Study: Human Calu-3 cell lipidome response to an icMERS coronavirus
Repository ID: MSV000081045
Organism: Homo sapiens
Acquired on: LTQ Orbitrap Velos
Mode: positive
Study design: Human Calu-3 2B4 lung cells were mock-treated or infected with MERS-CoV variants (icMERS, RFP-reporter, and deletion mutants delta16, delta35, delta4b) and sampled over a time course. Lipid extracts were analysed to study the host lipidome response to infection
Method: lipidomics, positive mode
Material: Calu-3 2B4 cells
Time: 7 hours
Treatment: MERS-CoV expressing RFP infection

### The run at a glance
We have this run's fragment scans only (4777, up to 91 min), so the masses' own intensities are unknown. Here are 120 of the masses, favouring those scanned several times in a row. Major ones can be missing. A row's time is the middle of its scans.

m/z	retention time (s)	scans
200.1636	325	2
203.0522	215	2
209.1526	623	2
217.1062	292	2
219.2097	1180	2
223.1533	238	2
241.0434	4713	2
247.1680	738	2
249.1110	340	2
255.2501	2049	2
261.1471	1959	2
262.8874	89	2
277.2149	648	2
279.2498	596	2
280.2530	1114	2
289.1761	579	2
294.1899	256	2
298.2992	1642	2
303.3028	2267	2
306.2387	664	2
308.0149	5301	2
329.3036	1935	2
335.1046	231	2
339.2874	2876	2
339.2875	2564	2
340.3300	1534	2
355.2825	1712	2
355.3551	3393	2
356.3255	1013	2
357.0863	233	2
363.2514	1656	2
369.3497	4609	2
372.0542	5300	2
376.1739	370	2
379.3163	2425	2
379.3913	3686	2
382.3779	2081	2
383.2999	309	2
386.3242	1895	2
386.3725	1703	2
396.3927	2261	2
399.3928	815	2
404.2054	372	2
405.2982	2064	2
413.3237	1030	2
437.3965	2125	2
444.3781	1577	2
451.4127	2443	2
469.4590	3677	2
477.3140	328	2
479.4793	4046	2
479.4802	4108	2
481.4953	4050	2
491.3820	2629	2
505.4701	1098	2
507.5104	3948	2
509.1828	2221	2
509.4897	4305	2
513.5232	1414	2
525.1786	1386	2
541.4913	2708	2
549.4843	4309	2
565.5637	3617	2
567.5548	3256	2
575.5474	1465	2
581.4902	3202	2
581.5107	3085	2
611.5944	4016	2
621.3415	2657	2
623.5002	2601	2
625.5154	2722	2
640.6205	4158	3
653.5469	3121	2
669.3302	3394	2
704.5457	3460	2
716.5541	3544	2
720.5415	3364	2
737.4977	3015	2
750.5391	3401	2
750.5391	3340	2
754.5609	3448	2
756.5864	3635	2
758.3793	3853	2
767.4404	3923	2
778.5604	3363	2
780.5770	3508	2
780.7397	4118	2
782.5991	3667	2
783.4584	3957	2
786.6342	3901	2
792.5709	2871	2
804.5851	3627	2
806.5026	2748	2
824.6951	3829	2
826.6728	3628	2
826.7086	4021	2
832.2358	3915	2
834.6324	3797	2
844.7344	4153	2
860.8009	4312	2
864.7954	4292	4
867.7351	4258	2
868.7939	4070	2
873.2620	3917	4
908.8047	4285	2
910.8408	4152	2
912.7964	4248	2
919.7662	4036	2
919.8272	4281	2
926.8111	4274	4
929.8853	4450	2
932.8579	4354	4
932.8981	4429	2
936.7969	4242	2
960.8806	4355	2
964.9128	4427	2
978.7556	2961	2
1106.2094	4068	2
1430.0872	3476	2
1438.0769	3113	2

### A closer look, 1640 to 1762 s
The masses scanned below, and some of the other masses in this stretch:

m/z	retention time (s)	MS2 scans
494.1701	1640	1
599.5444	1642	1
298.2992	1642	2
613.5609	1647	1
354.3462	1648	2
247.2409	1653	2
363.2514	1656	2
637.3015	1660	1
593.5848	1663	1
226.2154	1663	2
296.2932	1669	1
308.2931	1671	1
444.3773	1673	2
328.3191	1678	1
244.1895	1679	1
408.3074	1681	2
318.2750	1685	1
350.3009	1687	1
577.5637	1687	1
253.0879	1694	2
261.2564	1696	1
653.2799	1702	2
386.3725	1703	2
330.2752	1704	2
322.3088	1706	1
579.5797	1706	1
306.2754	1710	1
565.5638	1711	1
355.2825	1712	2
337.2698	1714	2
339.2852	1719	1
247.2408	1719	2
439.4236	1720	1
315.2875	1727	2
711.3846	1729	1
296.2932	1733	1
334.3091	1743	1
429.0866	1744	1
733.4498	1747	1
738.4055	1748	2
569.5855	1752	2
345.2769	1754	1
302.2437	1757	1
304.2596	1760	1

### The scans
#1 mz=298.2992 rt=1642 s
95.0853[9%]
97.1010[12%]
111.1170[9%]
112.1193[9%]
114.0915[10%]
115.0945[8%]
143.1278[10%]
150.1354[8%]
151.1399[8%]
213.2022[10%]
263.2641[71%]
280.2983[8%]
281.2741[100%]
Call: Precursor loses NH3 to 281.2741, H2O + NH3 to 263.2641. Fragments with one fitting formula: 97.1010 C7H13+, 95.0853 C7H11+. No confident formula. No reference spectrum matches.

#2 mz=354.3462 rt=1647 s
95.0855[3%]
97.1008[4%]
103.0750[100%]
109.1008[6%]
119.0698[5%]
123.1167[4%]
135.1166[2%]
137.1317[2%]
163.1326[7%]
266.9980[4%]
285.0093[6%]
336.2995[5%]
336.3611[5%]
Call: Fragments with one fitting formula: 109.1008 C8H13+, 103.0750 C5H11O2+. No confident formula. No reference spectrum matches.

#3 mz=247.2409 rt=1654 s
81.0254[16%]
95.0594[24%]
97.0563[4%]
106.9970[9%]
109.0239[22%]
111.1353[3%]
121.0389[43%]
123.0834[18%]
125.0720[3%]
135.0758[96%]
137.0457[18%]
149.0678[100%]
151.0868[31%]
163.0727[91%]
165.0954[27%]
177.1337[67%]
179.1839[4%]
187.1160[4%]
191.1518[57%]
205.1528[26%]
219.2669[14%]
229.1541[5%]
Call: The ion is C18H31+. A better scan would help confirm this. Much of the strong signal is not assigned to this ion.

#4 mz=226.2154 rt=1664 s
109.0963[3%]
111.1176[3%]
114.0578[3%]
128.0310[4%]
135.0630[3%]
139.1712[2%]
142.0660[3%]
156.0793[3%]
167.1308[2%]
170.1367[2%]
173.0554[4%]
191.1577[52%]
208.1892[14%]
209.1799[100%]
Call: The ion is C14H28NO+. A better scan would help confirm this. Much of the strong signal is not assigned to this ion.

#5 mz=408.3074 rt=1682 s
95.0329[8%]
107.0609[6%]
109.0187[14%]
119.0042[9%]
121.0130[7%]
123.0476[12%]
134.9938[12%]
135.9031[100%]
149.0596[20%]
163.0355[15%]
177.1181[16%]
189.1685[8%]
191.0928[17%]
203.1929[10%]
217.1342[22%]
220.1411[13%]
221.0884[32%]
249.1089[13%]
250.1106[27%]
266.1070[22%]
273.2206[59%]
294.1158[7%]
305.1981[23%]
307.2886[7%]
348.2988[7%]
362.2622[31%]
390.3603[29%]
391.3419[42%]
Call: Ion formula probably C24H42NO4+. A better scan would help confirm this. Much of the strong signal is not assigned to this ion.

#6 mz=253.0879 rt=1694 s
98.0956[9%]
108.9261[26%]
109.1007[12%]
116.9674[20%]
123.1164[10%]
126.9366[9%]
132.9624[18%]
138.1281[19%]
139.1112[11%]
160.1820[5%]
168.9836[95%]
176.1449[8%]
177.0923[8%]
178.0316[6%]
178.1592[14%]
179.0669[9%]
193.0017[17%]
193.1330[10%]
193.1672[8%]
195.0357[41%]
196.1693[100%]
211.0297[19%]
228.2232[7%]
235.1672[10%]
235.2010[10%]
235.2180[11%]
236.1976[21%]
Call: Fragments with one fitting formula: 139.1112 C9H15O+, 123.1164 C9H15+, 109.1007 C8H13+. No confident formula. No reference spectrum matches.

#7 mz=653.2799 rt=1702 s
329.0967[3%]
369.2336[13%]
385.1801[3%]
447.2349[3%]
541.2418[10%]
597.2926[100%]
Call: Ion C36H40F3N2O6+; neutral C36H39F3N2O6, RDBE 17; structure open.
Peak assignments:
  597.2926 C34H40F3N2O4+

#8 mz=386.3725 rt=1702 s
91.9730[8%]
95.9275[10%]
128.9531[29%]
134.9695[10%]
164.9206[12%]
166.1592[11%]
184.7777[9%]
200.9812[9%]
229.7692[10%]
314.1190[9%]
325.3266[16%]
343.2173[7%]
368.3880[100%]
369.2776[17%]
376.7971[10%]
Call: Ion formula probably C22H48N3O2+. A better scan would help confirm this.

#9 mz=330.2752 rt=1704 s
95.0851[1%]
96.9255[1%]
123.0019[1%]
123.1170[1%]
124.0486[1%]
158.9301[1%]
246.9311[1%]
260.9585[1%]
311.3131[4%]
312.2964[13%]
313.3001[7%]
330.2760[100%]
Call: The ion is C20H37NNaO+. Another ion of the same compound would help confirm this.

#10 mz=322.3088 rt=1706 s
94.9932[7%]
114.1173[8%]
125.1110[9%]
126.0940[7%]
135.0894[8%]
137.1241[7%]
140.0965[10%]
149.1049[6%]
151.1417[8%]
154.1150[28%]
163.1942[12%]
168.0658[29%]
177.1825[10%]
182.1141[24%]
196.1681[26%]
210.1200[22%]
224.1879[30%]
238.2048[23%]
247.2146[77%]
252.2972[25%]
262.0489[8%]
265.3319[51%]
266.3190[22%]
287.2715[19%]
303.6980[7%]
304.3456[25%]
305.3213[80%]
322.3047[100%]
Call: No confident formula. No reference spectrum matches.

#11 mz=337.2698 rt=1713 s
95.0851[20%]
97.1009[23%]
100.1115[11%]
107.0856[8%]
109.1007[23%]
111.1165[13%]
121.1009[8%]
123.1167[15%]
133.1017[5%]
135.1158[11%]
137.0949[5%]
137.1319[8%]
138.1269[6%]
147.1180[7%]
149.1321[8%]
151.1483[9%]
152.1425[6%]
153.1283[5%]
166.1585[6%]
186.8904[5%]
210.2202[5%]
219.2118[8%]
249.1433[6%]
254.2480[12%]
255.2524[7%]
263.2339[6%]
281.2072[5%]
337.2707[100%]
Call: Fragments with one fitting formula: 137.1319 C10H17+, 123.1167 C9H15+, 121.1009 C9H13+, 111.1165 C8H15+, 109.1007 C8H13+, 107.0856 C8H11+, 100.1115 C6H14N+, 97.1009 C7H13+, 95.0851 C7H11+. No confident formula. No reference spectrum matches.

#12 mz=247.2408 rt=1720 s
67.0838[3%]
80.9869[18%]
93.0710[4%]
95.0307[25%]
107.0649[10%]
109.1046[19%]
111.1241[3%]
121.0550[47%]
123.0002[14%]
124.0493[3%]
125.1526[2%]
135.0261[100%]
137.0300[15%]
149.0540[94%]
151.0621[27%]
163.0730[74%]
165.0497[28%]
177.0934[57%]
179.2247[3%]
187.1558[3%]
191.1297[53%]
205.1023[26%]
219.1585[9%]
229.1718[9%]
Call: The ion is C18H31+. A better scan would help confirm this. Much of the strong signal is not assigned to this ion.

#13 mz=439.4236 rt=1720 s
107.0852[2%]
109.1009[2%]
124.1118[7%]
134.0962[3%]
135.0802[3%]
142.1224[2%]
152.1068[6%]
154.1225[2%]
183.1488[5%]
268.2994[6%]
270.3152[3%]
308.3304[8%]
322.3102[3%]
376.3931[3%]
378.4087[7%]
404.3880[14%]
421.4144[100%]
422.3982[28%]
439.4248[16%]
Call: C27H55N2O2+; most likely C27H54N2O2 as [M+H]+. No structure assigned. Estimated probability 0.94.
Peak assignments:
  439.4248 C27H55N2O2+ precursor
  422.3982 C27H52NO2+
  421.4144 C27H53N2O+
  404.3880 C27H50NO+
  378.4087 C26H52N+
  308.3304 C21H42N+
  268.2994 C18H38N+
  183.1488 C10H19N2O+
  152.1068 C9H14NO+
  124.1118 C8H14N+

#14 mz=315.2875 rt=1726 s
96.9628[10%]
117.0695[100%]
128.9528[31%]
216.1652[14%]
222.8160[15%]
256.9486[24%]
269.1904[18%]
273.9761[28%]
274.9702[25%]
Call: Ion formula probably C19H39O3+. A better scan would help confirm this.

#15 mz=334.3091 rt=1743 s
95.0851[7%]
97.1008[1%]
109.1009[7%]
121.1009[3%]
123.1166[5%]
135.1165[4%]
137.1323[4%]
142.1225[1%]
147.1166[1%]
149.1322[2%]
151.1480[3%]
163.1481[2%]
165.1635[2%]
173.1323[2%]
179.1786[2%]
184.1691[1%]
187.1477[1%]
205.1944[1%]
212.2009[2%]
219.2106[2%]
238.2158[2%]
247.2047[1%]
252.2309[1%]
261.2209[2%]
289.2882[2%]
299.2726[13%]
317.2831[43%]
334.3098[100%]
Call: The ion is C22H40NO+. Estimated probability 1.00.
Peak assignments:
  334.3098 C22H40NO+ precursor
  317.2831 C22H37O+
  299.2726 C22H35+
  289.2882 C21H37+
  261.2209 C18H29O+
  238.2158 C15H28NO+
  219.2106 C16H27+
  165.1635 C12H21+
  163.1481 C12H19+
  151.1480 C11H19+
  149.1322 C11H17+
  137.1323 C10H17+
  135.1165 C10H15+
  123.1166 C9H15+
  121.1009 C9H13+
  109.1009 C8H13+
  95.0851 C7H11+

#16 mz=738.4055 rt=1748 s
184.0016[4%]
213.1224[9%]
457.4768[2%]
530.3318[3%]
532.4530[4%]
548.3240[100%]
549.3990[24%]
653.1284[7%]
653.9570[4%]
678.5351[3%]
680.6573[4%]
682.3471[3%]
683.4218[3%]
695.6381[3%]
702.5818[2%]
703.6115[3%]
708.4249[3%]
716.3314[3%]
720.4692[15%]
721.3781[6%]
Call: Tentative formulas, best first: C38H61ClN3O9+, score 0.10. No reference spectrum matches.

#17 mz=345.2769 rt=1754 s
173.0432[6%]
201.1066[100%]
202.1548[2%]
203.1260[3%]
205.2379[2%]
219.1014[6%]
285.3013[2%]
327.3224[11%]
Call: The ion is C23H37O2+. A better scan would help confirm this. Much of the strong signal is not assigned to this ion.

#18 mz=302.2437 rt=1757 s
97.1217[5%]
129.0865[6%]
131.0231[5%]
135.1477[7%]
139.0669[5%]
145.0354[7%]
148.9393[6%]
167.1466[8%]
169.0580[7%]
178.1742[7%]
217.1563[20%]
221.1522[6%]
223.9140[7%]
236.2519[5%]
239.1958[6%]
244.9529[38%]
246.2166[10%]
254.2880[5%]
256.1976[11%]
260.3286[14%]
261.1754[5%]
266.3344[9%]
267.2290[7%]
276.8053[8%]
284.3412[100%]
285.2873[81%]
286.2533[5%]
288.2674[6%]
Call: The ion is C18H33NNaO+. Another ion of the same compound would help confirm this. Much of the strong signal is not assigned to this ion.

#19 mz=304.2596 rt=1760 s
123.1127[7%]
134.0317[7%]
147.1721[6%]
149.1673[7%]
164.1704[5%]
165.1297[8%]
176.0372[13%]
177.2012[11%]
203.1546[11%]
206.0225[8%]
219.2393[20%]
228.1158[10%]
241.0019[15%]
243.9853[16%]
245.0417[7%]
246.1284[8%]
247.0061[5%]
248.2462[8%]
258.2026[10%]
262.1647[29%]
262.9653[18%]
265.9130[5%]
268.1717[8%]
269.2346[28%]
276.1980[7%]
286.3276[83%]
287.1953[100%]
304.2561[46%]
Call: Ion formula probably C18H35NNaO+. Another ion of the same compound would help confirm this. Much of the strong signal is not assigned to this ion.

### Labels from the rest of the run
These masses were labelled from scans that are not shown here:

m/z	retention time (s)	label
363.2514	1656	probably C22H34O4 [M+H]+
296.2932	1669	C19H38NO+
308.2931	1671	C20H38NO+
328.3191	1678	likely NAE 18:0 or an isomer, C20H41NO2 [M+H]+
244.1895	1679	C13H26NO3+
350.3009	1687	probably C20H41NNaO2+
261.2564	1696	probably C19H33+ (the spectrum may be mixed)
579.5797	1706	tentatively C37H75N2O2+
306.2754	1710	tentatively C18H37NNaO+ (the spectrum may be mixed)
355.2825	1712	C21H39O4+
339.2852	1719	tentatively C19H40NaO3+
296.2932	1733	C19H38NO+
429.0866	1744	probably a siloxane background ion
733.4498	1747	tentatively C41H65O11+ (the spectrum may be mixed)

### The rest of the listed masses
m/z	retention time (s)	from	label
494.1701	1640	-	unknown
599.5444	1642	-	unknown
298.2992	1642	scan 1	unknown
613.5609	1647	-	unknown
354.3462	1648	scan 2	unknown
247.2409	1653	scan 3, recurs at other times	probably C18H31+ (the spectrum may be mixed) (perhaps background, or a peak's tail)
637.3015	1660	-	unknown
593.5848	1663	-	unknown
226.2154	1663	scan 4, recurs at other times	probably C14H28NO+ (the spectrum may be mixed) (perhaps background, or a peak's tail)
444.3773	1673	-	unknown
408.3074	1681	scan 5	tentatively C24H42NO4+ (the spectrum may be mixed)
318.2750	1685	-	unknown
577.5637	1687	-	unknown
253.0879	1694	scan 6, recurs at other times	unknown (perhaps background, or a peak's tail)
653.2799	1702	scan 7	C36H40F3N2O6+
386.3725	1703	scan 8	tentatively C22H48N3O2+
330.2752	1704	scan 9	probably C20H37NNaO+
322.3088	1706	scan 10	unknown
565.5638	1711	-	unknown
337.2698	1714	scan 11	unknown
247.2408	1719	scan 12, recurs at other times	probably C18H31+ (the spectrum may be mixed) (perhaps background, or a peak's tail)
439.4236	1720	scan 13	probably C27H54N2O2 [M+H]+
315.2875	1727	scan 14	tentatively C19H39O3+
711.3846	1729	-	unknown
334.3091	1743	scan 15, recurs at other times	C22H40NO+ (perhaps background, or a peak's tail)
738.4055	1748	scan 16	unknown
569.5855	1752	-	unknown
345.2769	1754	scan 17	probably C23H37O2+ (the spectrum may be mixed)
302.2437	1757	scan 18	probably C18H33NNaO+ (the spectrum may be mixed)
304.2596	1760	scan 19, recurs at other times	tentatively C18H35NNaO+ (the spectrum may be mixed) (perhaps background, or a peak's tail)